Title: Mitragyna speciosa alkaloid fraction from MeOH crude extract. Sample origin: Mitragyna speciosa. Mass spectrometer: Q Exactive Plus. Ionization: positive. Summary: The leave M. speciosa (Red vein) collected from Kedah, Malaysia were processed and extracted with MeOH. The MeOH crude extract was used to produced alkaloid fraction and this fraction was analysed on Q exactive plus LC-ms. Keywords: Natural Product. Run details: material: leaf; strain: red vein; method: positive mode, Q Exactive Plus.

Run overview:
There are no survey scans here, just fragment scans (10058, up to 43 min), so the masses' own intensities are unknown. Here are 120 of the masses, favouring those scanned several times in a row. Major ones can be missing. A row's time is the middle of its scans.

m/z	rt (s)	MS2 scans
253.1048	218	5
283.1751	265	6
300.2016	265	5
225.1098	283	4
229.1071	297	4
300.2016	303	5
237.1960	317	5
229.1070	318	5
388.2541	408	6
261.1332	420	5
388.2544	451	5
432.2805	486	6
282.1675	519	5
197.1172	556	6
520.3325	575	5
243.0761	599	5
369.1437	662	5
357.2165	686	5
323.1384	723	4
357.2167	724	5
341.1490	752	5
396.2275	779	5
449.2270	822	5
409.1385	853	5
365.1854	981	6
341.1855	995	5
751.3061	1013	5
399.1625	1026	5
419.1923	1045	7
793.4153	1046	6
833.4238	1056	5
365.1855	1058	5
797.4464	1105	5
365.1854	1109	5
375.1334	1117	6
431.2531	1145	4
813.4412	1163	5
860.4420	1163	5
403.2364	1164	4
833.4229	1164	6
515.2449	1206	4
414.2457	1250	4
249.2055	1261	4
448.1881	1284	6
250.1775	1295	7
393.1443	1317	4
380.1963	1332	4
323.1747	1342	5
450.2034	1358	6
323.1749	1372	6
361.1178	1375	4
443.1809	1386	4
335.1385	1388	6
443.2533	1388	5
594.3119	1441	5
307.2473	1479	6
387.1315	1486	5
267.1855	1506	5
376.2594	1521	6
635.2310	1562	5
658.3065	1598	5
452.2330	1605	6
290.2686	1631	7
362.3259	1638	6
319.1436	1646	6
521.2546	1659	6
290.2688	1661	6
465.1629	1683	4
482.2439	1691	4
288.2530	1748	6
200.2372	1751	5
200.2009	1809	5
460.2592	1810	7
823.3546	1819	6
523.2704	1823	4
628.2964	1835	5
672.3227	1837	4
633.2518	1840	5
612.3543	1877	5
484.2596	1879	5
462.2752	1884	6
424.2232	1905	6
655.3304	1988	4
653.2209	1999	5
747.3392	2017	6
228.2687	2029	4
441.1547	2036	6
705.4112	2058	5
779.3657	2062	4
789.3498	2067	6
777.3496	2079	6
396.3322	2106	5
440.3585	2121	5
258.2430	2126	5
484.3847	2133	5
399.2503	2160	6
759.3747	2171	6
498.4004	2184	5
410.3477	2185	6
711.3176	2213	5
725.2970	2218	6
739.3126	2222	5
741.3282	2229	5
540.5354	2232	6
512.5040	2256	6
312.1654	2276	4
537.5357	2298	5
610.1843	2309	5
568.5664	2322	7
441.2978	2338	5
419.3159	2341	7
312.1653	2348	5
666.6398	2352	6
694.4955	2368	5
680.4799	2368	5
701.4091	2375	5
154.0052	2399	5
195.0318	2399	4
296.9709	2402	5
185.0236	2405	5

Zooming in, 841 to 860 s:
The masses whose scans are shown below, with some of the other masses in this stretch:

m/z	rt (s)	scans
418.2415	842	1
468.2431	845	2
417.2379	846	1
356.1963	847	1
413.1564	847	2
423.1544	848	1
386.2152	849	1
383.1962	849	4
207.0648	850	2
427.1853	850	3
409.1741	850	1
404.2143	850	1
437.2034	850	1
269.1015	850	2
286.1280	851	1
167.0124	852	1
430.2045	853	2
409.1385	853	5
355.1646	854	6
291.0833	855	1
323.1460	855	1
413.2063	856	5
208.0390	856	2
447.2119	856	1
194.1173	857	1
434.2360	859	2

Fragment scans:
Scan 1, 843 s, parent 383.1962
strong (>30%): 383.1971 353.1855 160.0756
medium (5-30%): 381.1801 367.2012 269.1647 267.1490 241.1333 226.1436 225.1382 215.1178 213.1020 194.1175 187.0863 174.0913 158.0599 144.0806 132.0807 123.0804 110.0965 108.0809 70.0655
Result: C22H27N2O4+; most likely C22H26N2O4 as [M+H]+. No structure assigned.
Annotated peaks:
- 70.0655 C4H8N+
- 108.0809 C7H10N+
- 110.0965 C7H12N+
- 123.0804 C8H11O+
- 132.0807 C9H10N+
- 144.0806 C10H10N+
- 158.0599 C10H8NO+
- 160.0756 C10H10NO+
- 174.0913 C11H12NO+
- 187.0863 C11H11N2O+
- 194.1175 C11H16NO2+
- 213.1020 C13H13N2O+
- 215.1178 C13H15N2O+
- 225.1382 C15H17N2+
- 226.1436 C12H20NO3+
- 241.1333 C15H17N2O+
- 267.1490 C17H19N2O+
- 269.1647 C17H21N2O+
- 353.1855 C21H25N2O3+
- 383.1971 precursor

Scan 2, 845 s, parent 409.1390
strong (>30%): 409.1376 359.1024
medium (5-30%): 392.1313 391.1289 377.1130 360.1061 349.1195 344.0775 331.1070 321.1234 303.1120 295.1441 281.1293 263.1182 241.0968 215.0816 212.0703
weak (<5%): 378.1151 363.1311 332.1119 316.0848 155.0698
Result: C22H21N2O6+; most likely C22H20N2O6 as [M+H]+. No structure assigned.
Annotated peaks:
- 155.0698 C8H11O3+
- 212.0703 C13H10NO2+
- 215.0816 C12H11N2O2+
- 241.0968 C14H13N2O2+
- 263.1182 C17H15N2O+
- 281.1293 C17H17N2O2+
- 295.1441 C18H19N2O2+
- 303.1120 C19H15N2O2+
- 316.0848 C19H12N2O3+•
- 321.1234 C19H17N2O3+
- 331.1070 C20H15N2O3+
- 344.0775 C20H12N2O4+•
- 349.1195 C20H17N2O4+
- 359.1024 C21H15N2O4+
- 377.1130 C21H17N2O5+
- 391.1289 C22H19N2O5+
- 409.1376 precursor

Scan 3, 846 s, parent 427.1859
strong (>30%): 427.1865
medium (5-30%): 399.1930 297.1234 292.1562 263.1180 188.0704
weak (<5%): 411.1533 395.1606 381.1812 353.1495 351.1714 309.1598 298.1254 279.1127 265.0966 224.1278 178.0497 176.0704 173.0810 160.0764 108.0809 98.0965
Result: C23H27N2O6+; most likely C23H26N2O6 as [M+H]+. No structure assigned.
Annotated peaks:
- 98.0965 C6H12N+
- 108.0809 C7H10N+
- 160.0764 C10H10NO+
- 173.0810 C8H13O4+
- 176.0704 C10H10NO2+
- 178.0497 C9H8NO3+
- 188.0704 C11H10NO2+
- 224.1278 C12H18NO3+
- 263.1180 C17H15N2O+
- 265.0966 C16H13N2O2+
- 279.1127 C17H15N2O2+
- 292.1562 C16H22NO4+
- 297.1234 C17H17N2O3+
- 309.1598 C19H21N2O2+
- 351.1714 C21H23N2O3+
- 353.1495 C20H21N2O4+
- 381.1812 C22H25N2O4+
- 395.1606 C22H23N2O5+
- 399.1930 C22H27N2O5+
- 411.1533 C22H23N2O6+
- 427.1865 precursor

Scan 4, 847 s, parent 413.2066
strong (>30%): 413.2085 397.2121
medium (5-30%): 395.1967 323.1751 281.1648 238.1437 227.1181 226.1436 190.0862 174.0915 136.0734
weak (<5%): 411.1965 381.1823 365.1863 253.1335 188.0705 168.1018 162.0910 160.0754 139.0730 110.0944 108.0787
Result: C23H29N2O5+; most likely C23H28N2O5 as [M+H]+. No structure assigned.

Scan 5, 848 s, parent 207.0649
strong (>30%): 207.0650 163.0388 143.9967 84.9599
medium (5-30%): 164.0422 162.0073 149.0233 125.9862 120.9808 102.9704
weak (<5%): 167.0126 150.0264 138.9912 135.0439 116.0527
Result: Probably not a sample metabolite as such: calcium adduct ion, CaC5H15N2O4+.

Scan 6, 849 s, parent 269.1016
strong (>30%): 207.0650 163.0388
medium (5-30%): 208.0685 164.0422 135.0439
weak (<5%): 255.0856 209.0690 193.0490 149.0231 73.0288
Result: C13H17O6+; most likely C13H16O6 as [M+H]+. No structure assigned. Class: Benzene and substituted derivatives.
Annotated peaks:
- 135.0439 C8H7O2+
- 163.0388 C9H7O3+
- 207.0650 C11H11O4+
Ranked candidates for C13H16O6 [M+H]+:
- Cochphthester A, COC(=O)c1ccccc1C(=O)OCCOCCO, p=21%
- COC(=O)c1ccc(C(=O)OCCOCCO)cc1 (in silico), p=13%
- none of these, p=66%

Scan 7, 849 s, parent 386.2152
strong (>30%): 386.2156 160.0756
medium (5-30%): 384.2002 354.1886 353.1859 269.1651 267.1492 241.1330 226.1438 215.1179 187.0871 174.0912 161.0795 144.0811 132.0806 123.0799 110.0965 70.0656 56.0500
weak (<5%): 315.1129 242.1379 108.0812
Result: Ion formula C22H29N2O4+; adduct and structure open. What was isolated is the M+1 isotope of that ion.

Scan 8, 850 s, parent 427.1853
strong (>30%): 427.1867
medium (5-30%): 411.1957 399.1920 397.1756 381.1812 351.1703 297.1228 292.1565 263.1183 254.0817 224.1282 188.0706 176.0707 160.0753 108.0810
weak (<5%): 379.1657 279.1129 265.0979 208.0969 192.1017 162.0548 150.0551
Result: C23H27N2O6+; most likely C23H26N2O6 as [M+H]+. No structure assigned.
Annotated peaks:
- 108.0810 C7H10N+
- 150.0551 C8H8NO2+
- 160.0753 C10H10NO+
- 162.0548 C9H8NO2+
- 176.0707 C10H10NO2+
- 188.0706 C11H10NO2+
- 192.1017 C11H14NO2+
- 208.0969 C11H14NO3+
- 224.1282 C12H18NO3+
- 254.0817 C15H12NO3+
- 263.1183 C17H15N2O+
- 265.0979 C16H13N2O2+
- 279.1129 C17H15N2O2+
- 292.1565 C19H20N2O+•
- 297.1228 C17H17N2O3+
- 351.1703 C21H23N2O3+
- 379.1657 C22H23N2O4+
- 381.1812 C22H25N2O4+
- 397.1756 C22H25N2O5+
- 399.1920 C22H27N2O5+
- 427.1867 precursor

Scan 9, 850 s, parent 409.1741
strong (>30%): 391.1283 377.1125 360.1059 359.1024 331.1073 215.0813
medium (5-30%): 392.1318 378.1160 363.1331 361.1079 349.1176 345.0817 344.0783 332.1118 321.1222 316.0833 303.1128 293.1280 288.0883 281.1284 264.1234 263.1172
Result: Ion formula probably C23H25N2O5+. This ion alone may not settle the call.

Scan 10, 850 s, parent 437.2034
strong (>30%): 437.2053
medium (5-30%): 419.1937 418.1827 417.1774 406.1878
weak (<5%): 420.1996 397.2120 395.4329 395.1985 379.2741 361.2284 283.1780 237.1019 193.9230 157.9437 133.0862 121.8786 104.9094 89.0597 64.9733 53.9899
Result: [M+Na]+ of C23H30N2O5; probably 7-Hydroxymitragynine, CCC1CN2CCC3(O)C(=Nc4cccc(OC)c43)C2CC1C(=COC)C(=O)OC or a near isomer. This ion alone may not settle the call.
Annotated peaks:
- 237.1019 C15H13N2O+
- 283.1780 C16H24N2NaO+
- 395.1985 C23H27N2O4+
- 406.1878 C22H27N2NaO4+•
- 419.1937 C23H28N2NaO4+
- 437.2053 precursor

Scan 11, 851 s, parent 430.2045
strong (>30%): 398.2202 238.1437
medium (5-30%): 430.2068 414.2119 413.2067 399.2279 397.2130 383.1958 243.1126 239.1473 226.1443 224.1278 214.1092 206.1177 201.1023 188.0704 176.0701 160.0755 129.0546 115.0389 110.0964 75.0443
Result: C23H29N2O6+; most likely C23H28N2O6 as [M+H]+. No structure assigned. What was isolated is the M+1 isotope of that ion.

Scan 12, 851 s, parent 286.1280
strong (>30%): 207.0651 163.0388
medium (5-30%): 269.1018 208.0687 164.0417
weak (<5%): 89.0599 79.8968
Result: Comes out with scan 6, and together they fit one molecule, C13H16O6, as [M+H]+ there and [M+NH4]+ here. The ion is then C13H20NO6+.
Annotated peaks:
- 207.0651 C11H11O4+
- 269.1018 C13H17O6+

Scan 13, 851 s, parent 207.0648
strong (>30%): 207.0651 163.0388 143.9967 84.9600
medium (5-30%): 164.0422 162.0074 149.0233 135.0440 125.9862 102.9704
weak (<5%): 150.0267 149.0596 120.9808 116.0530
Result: Probably not a sample metabolite as such: calcium adduct ion, CaC5H15N2O4+.

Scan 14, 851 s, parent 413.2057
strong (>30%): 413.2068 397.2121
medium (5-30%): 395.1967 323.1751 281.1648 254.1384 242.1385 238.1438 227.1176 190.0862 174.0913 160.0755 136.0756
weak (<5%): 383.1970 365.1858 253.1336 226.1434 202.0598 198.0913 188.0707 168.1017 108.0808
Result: C23H29N2O5+; most likely C23H28N2O5 as [M+H]+. No structure assigned.

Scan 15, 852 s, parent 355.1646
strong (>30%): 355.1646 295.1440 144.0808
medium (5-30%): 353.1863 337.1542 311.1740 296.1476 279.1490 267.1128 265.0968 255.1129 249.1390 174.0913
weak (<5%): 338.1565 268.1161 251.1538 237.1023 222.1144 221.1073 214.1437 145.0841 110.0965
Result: Ion formula C20H23N2O4+; adduct and structure open.
Annotated peaks:
- 144.0808 C10H10N+
- 174.0913 C11H12NO+
- 249.1390 C17H17N2+
- 251.1538 C17H19N2+
- 255.1129 C15H15N2O2+
- 265.0968 C16H13N2O2+
- 267.1128 C16H15N2O2+
- 279.1490 C18H19N2O+
- 295.1440 C18H19N2O2+
- 311.1740 C19H23N2O2+
- 337.1542 C20H21N2O3+
- 355.1646 precursor

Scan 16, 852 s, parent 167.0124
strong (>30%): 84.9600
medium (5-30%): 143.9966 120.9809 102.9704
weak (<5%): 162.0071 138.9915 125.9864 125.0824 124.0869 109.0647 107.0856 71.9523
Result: Reads as inorganic or metal-containing ion.

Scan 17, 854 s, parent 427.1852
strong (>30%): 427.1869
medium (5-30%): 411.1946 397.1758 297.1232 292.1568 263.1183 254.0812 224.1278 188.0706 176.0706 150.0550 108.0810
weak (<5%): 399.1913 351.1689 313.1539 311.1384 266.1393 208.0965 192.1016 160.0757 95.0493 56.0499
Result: C23H27N2O6+; most likely C23H26N2O6 as [M+H]+. No structure assigned.
Annotated peaks:
- 56.0499 C3H6N+
- 95.0493 C6H7O+
- 108.0810 C7H10N+
- 150.0550 C8H8NO2+
- 160.0757 C10H10NO+
- 176.0706 C10H10NO2+
- 188.0706 C11H10NO2+
- 192.1016 C11H14NO2+
- 208.0965 C11H14NO3+
- 224.1278 C12H18NO3+
- 254.0812 C15H12NO3+
- 263.1183 C17H15N2O+
- 266.1393 C14H20NO4+
- 292.1568 C19H20N2O+•
- 297.1232 C17H17N2O3+
- 311.1384 C18H19N2O3+
- 313.1539 C18H21N2O3+
- 351.1689 C21H23N2O3+
- 397.1758 C22H25N2O5+
- 399.1913 C22H27N2O5+
- 427.1869 precursor

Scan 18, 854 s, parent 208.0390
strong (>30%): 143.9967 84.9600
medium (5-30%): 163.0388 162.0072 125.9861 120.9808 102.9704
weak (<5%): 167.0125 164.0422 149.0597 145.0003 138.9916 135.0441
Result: Probably not a sample metabolite as such: calcium adduct ion, CaC7H10N3O2+.

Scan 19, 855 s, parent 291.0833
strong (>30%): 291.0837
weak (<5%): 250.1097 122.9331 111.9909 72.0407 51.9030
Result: Appears at about the same time as scan 6, and the two masses fit one molecule, C13H16O6, as [M+H]+ there and [M+Na]+ here. That would make the ion C13H16NaO6+.

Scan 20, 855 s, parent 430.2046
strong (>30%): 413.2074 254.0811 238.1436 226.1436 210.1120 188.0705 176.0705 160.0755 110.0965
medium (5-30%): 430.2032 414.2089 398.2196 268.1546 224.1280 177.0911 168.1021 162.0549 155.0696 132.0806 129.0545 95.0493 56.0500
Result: C23H29N2O6+; most likely C23H28N2O6 as [M+H]+. No structure assigned. What was isolated is the M+1 isotope of that ion.

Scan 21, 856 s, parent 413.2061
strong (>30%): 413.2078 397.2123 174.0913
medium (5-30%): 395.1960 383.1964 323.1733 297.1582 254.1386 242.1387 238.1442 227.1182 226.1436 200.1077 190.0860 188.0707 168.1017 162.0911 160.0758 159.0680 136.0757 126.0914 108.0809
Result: C23H29N2O5+; most likely C23H28N2O5 as [M+H]+. No structure assigned.
Annotated peaks:
- 108.0809 C7H10N+
- 126.0914 C7H12NO+
- 136.0757 C8H10NO+
- 160.0758 C10H10NO+
- 162.0911 C10H12NO+
- 168.1017 C9H14NO2+
- 174.0913 C11H12NO+
- 188.0707 C11H10NO2+
- 190.0860 C11H12NO2+
- 200.1077 C13H14NO+
- 226.1436 C12H20NO3+
- 227.1182 C14H15N2O+
- 238.1442 C13H20NO3+
- 242.1387 C12H20NO4+
- 254.1386 C13H20NO4+
- 297.1582 C18H21N2O2+
- 383.1964 C22H27N2O4+
- 395.1960 C23H27N2O4+
- 413.2078 precursor

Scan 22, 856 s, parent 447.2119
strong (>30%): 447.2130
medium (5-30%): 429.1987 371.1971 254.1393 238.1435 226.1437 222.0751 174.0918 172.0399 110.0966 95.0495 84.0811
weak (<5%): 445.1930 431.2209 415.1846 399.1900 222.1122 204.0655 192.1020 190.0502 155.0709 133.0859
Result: Ion formula probably C23H31N2O7+.
Annotated peaks:
- 84.0811 C5H10N+
- 95.0495 C6H7O+
- 110.0966 C7H12N+
- 133.0859 C6H13O3+
- 155.0709 C8H11O3+
- 172.0399 C10H6NO2+
- 174.0918 C11H12NO+
- 190.0502 C10H8NO3+
- 192.1020 C11H14NO2+
- 204.0655 C11H10NO3+
- 222.0751 C11H12NO4+
- 222.1122 C12H16NO3+
- 226.1437 C12H20NO3+
- 238.1435 C13H20NO3+
- 254.1393 C13H20NO4+
- 371.1971 C21H27N2O4+
- 399.1900 C22H27N2O5+
- 415.1846 C22H27N2O6+
- 447.2130 precursor

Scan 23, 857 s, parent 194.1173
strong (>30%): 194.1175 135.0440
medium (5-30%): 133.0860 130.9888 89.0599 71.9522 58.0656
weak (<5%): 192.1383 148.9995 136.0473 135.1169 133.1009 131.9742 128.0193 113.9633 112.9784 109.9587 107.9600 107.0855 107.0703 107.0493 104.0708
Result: Ion formula probably C11H16NO2+. The call may need more than this one scan.
Annotated peaks:
- 58.0656 C3H8N+
- 107.0493 C7H7O+
- 135.0440 C8H7O2+
- 135.1169 C10H15+
- 194.1175 precursor
Ranked candidates:
- (4-carboxyphenyl)methyl-trimethylazanium, C[N+](C)(C)Cc1ccc(C(=O)O)cc1 as [M]+, p=18%
- (3-carboxyphenyl)methyl-trimethylazanium, C[N+](C)(C)Cc1cccc(C(=O)O)c1 as [M]+, p=13%
- 1,3-Benzodioxolylbutanamine, CCC(N)Cc1ccc2c(c1)OCO2 as [M+H]+, p=4%
- none of these, p=65%

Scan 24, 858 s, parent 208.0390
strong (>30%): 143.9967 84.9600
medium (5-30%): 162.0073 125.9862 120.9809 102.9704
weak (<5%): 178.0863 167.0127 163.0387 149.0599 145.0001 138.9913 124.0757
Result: Probably not a sample metabolite as such: calcium adduct ion, CaC7H10N3O2+.

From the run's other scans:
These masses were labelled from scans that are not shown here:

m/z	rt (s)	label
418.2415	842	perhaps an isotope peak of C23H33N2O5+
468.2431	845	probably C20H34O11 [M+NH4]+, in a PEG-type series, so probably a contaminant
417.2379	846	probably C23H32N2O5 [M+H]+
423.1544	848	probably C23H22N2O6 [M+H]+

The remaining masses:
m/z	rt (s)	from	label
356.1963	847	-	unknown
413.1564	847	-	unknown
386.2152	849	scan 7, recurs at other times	perhaps an isotope peak of C22H29N2O4+ (perhaps background, or a peak's tail)
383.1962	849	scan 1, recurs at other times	probably C22H26N2O4 [M+H]+ (perhaps background, or a peak's tail)
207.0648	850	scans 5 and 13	probably a calcium adduct ion
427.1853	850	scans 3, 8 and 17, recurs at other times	probably C23H26N2O6 [M+H]+ (perhaps background, or a peak's tail)
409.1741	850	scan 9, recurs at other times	tentatively C23H25N2O5+ (perhaps background, or a peak's tail)
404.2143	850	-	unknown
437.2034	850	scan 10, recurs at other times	likely 7-Hydroxymitragynine or an isomer, C23H30N2O5 [M+Na]+ (perhaps background, or a peak's tail)
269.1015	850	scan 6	probably C13H16O6 [M+H]+
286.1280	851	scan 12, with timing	probably [M+NH4]+ of the molecule that gives 269.1015 (C13H16O6)
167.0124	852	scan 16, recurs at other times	probably an inorganic or metal-containing ion (perhaps background, or a peak's tail)
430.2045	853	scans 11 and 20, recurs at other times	perhaps an isotope peak of C23H29N2O6+ (perhaps background, or a peak's tail)
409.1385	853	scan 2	probably C22H20N2O6 [M+H]+
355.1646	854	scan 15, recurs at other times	C20H23N2O4+ (perhaps background, or a peak's tail)
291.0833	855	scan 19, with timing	probably [M+Na]+ of the molecule that gives 269.1015 (C13H16O6)
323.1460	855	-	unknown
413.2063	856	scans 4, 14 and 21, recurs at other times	probably C23H28N2O5 [M+H]+ (perhaps background, or a peak's tail)
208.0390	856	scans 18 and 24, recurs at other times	probably a calcium adduct ion (perhaps background, or a peak's tail)
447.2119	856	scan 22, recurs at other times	tentatively C23H31N2O7+ (perhaps background, or a peak's tail)
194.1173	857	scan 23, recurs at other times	tentatively C11H16NO2+ (perhaps background, or a peak's tail)
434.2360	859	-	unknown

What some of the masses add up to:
- At 850 s, 3 masses probably come from one molecule, C13H16O6: 269.1015 [M+H]+, 291.0833 [M+Na]+ and 286.1280 [M+NH4]+.